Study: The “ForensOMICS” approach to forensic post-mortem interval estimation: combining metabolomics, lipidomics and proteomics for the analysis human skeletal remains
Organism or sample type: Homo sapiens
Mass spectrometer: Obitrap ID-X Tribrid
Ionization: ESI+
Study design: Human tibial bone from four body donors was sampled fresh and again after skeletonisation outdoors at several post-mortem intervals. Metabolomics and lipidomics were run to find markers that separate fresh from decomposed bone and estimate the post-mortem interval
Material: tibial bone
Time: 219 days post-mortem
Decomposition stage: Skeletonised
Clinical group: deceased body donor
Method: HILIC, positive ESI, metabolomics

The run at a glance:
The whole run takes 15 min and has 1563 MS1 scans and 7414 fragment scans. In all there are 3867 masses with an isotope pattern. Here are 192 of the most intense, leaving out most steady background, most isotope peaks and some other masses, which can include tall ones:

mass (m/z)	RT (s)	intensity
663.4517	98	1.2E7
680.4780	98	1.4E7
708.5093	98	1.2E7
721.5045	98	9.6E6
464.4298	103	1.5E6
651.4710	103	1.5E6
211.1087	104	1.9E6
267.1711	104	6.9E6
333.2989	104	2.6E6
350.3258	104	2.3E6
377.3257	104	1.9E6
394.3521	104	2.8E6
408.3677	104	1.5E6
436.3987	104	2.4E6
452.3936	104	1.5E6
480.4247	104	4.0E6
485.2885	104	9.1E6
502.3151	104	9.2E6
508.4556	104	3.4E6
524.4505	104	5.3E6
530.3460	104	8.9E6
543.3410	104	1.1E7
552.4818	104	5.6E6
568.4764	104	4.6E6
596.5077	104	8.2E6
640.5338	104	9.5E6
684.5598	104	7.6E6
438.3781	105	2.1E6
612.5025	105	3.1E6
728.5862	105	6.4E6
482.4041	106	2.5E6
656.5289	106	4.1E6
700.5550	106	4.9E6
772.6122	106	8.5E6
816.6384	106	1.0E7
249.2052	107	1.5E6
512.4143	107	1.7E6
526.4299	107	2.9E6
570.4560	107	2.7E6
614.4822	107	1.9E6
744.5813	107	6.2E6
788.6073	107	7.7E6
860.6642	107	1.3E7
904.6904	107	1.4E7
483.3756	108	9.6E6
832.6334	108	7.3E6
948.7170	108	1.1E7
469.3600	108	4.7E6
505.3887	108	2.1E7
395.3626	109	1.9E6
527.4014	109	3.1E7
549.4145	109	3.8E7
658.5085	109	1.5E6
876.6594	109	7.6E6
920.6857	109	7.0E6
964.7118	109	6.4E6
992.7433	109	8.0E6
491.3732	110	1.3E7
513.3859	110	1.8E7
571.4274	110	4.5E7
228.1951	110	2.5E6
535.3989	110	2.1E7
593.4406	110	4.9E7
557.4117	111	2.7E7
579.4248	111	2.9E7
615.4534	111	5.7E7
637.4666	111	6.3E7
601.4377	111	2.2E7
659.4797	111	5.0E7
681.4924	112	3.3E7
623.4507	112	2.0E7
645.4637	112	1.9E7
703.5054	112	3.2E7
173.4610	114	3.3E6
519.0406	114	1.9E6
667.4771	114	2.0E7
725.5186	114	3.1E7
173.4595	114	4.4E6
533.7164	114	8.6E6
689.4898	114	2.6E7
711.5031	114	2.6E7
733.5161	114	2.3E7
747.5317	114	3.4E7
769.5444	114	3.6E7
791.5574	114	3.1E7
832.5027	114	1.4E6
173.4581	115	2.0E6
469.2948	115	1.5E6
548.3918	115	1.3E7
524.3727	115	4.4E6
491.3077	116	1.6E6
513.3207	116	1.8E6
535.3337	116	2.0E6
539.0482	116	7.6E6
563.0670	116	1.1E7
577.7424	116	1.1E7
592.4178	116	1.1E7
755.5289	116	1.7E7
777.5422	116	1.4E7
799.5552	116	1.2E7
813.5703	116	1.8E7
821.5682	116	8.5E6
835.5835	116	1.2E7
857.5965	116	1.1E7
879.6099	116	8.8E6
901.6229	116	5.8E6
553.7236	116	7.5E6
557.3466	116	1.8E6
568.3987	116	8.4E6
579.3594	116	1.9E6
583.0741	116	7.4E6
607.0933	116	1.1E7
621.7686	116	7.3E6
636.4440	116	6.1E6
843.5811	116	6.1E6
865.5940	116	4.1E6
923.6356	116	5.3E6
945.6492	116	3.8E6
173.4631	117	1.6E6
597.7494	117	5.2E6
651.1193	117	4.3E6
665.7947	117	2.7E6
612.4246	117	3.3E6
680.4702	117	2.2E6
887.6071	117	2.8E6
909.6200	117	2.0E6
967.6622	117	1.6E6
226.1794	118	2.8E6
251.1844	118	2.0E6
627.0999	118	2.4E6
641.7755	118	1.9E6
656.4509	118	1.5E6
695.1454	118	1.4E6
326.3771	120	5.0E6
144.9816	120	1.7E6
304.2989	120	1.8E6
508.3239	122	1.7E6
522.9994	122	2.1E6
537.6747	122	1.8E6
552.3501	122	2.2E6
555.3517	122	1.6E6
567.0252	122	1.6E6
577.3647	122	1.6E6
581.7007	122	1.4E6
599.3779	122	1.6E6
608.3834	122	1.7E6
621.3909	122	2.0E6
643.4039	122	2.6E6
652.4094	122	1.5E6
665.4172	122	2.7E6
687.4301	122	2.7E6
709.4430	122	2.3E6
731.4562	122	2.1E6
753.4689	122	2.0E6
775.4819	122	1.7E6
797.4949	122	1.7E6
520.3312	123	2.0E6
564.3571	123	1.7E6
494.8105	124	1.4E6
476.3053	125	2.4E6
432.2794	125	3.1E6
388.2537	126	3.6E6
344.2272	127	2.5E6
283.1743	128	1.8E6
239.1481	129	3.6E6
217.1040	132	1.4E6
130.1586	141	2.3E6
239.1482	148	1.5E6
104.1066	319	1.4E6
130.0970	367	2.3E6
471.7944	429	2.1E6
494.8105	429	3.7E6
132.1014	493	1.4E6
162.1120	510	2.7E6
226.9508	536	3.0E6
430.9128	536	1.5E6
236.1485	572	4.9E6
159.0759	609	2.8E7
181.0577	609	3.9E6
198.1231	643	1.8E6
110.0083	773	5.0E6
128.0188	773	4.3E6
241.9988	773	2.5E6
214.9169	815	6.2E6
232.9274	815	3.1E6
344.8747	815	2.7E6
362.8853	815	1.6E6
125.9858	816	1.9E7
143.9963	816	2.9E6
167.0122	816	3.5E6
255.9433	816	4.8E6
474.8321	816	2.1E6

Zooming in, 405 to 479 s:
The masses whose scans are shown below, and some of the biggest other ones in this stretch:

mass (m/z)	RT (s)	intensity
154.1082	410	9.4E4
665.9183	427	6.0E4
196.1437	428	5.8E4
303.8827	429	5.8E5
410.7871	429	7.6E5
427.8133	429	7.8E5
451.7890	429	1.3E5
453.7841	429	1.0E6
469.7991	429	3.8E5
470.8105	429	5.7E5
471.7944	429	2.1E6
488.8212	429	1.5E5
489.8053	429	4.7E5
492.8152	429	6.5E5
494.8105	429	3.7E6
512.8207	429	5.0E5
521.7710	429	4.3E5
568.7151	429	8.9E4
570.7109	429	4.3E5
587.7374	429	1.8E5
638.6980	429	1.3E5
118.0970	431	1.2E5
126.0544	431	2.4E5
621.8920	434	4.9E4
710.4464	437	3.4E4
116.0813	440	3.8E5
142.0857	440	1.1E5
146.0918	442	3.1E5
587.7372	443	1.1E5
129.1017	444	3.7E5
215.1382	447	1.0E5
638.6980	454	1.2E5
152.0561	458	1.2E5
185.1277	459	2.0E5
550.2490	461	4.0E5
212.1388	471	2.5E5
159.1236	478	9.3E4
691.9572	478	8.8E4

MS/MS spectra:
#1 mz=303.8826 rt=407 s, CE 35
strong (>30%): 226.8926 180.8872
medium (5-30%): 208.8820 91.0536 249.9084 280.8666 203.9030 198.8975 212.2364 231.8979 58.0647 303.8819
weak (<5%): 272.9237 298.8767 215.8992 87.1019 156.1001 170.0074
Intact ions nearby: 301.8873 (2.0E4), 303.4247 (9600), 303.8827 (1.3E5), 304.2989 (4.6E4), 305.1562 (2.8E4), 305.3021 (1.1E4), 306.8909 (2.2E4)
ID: Reads as inorganic or metal-containing ion. (p = 0.80)

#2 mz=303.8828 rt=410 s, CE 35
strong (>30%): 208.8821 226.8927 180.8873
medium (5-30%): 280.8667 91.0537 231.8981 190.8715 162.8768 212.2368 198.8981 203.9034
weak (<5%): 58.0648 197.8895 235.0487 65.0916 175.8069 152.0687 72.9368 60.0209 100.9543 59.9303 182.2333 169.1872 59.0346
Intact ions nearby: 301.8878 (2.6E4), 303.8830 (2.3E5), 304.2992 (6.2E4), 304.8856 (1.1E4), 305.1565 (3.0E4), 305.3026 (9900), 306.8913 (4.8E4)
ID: Reads as inorganic or metal-containing ion. (p = 0.80)

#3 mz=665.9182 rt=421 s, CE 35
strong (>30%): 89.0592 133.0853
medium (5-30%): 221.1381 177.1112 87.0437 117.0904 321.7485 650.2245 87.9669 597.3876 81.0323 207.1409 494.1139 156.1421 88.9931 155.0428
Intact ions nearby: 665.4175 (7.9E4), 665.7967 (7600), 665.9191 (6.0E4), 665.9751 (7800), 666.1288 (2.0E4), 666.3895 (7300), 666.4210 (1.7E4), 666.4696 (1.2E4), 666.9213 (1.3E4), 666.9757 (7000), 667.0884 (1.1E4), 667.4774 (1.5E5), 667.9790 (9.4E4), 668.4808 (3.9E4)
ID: No formula scored well. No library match. The spectrum may be mixed.

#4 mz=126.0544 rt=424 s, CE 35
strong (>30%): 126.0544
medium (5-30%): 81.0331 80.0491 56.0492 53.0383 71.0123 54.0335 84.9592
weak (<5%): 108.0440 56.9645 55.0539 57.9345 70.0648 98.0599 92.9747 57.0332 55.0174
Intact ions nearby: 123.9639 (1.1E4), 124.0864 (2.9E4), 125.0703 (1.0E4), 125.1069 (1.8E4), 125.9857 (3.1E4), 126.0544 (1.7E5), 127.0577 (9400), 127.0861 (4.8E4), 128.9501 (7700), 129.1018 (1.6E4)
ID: Ion C6H8NO2+, likely [M+H]+ of C6H7NO2; structure open. (p = 0.96).
Peak assignments: 126.0544 C6H8NO2+ precursor; 108.0440 C6H6NO+ loss of H2O; 98.0599 C5H8NO+ loss of CO; 81.0331 C5H5O+ loss of CH3NO; 80.0491 C5H6N+ loss of CH2O2; 71.0123 C3H3O2+ loss of C3H5N; 70.0648 C4H8N+ loss of C2O2; 57.0332 C3H5O+ loss of C3H3NO; 56.0492 C3H6N+ loss of C3H2O2; 55.0539 C4H7+ loss of C2HNO2; 55.0174 C3H3O+ loss of C3H5NO; 54.0335 C3H4N+ loss of C3H4O2; 53.0383 C4H5+ loss of C2H3NO2
Possible structures for C6H7NO2 [M+H]+ (probability): 2-methyl-4H-1,4-oxazepin-5-one, CC1=CNC(=O)C=CO1 (0.06); Cc1occc(=O)c1N (in silico) (0.04); Cc1c(N)occc1=O (in silico) (0.03); not listed (0.87)

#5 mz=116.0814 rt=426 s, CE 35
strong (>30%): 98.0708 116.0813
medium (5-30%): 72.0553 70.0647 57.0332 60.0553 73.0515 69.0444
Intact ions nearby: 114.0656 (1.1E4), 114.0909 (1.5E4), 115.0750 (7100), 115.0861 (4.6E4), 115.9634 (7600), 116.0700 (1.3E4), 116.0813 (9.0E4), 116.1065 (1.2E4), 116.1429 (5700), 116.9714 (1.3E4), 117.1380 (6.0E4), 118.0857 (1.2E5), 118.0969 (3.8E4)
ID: Ion C4H10N3O+, likely [M+H]+ of C4H9N3O; structure open. (p = 0.72).
Peak assignments: 116.0813 C4H10N3O+ precursor; 98.0708 C4H8N3+ loss of H2O; 69.0444 C3H5N2+ loss of CH5NO; 57.0332 C3H5O+ loss of CH5N3
Possible structures for C4H9N3O [M+H]+ (probability): 2-amino-1,4,5,6-tetrahydropyrimidin-6-ol, NC1=NCCC(O)N1 (0.34); 2-(3-oxopropyl)guanidine, NC(N)=NCCC=O (0.04); not listed (0.62)

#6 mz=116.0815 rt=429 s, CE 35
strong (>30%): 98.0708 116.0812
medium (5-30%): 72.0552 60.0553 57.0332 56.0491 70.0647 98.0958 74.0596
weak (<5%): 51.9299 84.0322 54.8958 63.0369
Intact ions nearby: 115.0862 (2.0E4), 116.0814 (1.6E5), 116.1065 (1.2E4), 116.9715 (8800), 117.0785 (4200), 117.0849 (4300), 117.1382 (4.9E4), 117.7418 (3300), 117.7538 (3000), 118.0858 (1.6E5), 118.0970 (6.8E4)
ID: Ion C4H10N3O+, likely [M+H]+ of C4H9N3O; structure open. (p = 0.72).
Peak assignments: 116.0812 C4H10N3O+ precursor; 98.0708 C4H8N3+ loss of H2O; 57.0332 C3H5O+ loss of CH5N3; 56.0491 C3H6N+ loss of CH4N2O
Possible structures for C4H9N3O [M+H]+ (probability): 2-amino-1,4,5,6-tetrahydropyrimidin-6-ol, NC1=NCCC(O)N1 (0.34); 2-(3-oxopropyl)guanidine, NC(N)=NCCC=O (0.04); not listed (0.62)

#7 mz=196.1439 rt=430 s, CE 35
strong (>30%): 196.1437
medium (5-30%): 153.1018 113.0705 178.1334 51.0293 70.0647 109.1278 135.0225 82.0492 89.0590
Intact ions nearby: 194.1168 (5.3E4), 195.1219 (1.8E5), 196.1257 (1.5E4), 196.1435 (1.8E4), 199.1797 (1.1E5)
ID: Tentative composition C10H18N3O+. (p = 0.78).
Peak assignments: 196.1437 C10H18N3O+ precursor; 178.1334 C10H16N3+ loss of H2O; 153.1018 C8H13N2O+ loss of C2H5N; 113.0705 C5H9N2O+ loss of C5H9N; 70.0647 C4H8N+

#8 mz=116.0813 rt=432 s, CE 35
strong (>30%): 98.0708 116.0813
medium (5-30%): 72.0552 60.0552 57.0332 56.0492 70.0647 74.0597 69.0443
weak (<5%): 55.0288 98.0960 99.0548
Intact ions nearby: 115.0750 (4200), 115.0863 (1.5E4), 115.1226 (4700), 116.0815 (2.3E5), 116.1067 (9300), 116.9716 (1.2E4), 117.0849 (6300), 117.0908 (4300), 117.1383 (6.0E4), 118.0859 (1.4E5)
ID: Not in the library, but it fragments like 3-Guanidinopropionic acid (N=C(N)NCCC(=O)O) offset by -15.9949 = -O. Ion C4H10N3O+, neutral C4H9N3O. The link is tentative.
Peak assignments: 116.0813 C4H10N3O+ precursor; 99.0548 C4H7N2O+ loss of NH3; 98.0708 C4H8N3+ loss of H2O; 74.0597 C3H8NO+ loss of CH2N2; 57.0332 C3H5O+ loss of CH5N3; 56.0492 C3H6N+ loss of CH4N2O

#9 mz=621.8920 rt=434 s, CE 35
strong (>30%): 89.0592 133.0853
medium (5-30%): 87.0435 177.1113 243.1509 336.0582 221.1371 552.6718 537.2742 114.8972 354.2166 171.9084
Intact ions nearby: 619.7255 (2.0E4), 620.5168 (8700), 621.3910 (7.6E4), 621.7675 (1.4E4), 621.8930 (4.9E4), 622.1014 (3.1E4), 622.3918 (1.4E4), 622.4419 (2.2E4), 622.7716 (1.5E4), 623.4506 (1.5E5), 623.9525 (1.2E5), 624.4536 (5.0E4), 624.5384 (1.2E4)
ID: No formula scored well. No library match. The spectrum may be mixed.

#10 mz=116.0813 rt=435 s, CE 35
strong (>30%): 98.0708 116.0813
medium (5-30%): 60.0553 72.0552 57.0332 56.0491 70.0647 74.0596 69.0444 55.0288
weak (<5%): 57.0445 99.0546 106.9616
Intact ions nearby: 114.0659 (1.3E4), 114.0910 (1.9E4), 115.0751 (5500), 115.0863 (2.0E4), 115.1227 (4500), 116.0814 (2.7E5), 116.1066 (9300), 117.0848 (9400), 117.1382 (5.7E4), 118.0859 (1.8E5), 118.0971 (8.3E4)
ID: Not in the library, but it fragments like 3-Guanidinopropionic acid (N=C(N)NCCC(=O)O) offset by -15.9949 = -O. Likely C4H9N3O, observed as [M+H]+. The link is tentative.
Peak assignments: 116.0813 C4H10N3O+ precursor; 99.0546 C4H7N2O+ loss of NH3; 98.0708 C4H8N3+ loss of H2O; 74.0596 C3H8NO+ loss of CH2N2; 57.0445 C2H5N2+ loss of C2H5NO; 57.0332 C3H5O+ loss of CH5N3; 56.0491 C3H6N+ loss of CH4N2O

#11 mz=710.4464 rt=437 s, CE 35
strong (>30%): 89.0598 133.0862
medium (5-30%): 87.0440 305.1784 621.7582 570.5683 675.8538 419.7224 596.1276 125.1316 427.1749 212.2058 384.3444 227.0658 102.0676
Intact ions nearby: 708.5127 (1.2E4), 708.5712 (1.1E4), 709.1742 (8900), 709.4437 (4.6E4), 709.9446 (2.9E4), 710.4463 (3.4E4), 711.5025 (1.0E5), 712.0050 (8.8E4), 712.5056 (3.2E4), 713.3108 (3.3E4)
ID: No formula scored well. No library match.

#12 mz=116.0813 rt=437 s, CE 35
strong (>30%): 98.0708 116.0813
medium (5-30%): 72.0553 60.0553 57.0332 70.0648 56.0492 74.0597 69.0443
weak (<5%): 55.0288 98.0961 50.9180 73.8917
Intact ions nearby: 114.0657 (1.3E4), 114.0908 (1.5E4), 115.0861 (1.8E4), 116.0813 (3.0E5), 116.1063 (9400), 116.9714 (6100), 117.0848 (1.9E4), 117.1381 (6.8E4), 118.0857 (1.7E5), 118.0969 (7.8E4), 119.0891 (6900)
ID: Ion C4H10N3O+, likely [M+H]+ of C4H9N3O; structure open. (p = 0.72).
Peak assignments: 116.0813 C4H10N3O+ precursor; 98.0708 C4H8N3+ loss of H2O; 69.0443 C3H5N2+ loss of CH5NO; 57.0332 C3H5O+ loss of CH5N3; 56.0492 C3H6N+ loss of CH4N2O
Possible structures for C4H9N3O [M+H]+ (probability): 2-amino-1,4,5,6-tetrahydropyrimidin-6-ol, NC1=NCCC(O)N1 (0.34); 2-(3-oxopropyl)guanidine, NC(N)=NCCC=O (0.04); not listed (0.62)

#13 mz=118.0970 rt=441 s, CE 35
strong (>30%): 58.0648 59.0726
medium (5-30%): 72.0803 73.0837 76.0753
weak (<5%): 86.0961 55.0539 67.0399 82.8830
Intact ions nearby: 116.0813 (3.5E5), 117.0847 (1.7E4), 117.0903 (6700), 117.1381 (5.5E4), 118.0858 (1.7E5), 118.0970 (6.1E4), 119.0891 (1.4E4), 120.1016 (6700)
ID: Ion formula C4H12N3O+; adduct and structure open. (p = 1.00).
Peak assignments: 76.0753 C3H10NO+ loss of CH2N2; 58.0648 C3H8N+ loss of CH4N2O

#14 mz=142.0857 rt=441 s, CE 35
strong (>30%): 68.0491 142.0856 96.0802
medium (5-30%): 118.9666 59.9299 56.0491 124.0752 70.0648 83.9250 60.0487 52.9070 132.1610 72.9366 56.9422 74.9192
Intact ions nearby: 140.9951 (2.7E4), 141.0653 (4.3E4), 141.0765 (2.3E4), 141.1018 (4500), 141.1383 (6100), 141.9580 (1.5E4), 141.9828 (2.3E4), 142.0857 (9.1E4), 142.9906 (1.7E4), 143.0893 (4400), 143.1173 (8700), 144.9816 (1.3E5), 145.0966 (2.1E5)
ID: Ion C7H12NO2+, likely [M+H]+ of C7H11NO2; structure open. (p = 0.87).
Peak assignments: 142.0856 C7H12NO2+ precursor; 124.0752 C7H10NO+ loss of H2O; 96.0802 C6H10N+ loss of CH2O2; 70.0648 C4H8N+ loss of C3H4O2; 68.0491 C4H6N+ loss of C3H6O2; 56.0491 C3H6N+ loss of C4H6O2

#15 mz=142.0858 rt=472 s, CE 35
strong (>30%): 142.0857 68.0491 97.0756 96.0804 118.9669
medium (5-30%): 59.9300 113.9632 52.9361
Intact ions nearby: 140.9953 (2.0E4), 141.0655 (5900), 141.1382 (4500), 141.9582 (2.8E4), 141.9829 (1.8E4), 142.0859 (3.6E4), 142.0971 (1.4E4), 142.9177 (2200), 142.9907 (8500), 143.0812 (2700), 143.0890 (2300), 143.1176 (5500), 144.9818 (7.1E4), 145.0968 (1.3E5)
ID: Ion C7H12NO2+, likely [M+H]+ of C7H11NO2; structure open. The spectrum may be mixed.

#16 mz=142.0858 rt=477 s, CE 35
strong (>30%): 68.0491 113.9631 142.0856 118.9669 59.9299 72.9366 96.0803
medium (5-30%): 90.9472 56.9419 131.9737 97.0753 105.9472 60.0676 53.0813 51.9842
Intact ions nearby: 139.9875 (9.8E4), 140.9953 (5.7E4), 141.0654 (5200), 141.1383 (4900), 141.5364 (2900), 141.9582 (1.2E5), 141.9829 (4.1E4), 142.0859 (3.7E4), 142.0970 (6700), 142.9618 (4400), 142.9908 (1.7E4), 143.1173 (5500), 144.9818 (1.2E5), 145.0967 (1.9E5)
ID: Ion formula C7H12NO2+; adduct and structure open. Another ion of the same compound would help confirm this. Much of the strong signal is not assigned to this ion. The spectrum may be mixed.

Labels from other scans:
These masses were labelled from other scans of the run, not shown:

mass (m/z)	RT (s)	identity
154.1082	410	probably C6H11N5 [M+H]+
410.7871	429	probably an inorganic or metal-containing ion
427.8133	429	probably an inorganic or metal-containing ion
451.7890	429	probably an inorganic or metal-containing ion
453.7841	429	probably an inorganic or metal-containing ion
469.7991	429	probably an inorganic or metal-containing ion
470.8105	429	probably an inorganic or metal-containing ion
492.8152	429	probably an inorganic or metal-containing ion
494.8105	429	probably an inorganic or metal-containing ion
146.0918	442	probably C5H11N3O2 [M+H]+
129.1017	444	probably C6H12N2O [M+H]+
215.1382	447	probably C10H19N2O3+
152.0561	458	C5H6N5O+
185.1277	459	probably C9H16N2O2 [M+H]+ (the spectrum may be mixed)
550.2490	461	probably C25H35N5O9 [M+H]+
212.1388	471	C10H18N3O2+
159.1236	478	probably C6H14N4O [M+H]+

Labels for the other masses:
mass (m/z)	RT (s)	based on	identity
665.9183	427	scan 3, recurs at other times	not assigned (perhaps background, or a peak's tail)
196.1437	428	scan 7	tentatively C10H18N3O+
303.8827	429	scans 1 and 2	probably an inorganic or metal-containing ion
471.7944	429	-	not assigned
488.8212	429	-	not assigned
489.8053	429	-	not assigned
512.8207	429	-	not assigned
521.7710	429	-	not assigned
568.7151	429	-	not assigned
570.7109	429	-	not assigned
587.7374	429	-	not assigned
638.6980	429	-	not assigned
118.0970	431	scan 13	C4H12N3O+
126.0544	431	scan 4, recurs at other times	probably C6H7NO2 [M+H]+ (perhaps background, or a peak's tail)
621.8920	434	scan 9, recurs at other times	not assigned (perhaps background, or a peak's tail)
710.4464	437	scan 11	not assigned
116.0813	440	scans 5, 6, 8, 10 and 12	probably C4H9N3O [M+H]+
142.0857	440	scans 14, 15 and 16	probably C7H11NO2 [M+H]+
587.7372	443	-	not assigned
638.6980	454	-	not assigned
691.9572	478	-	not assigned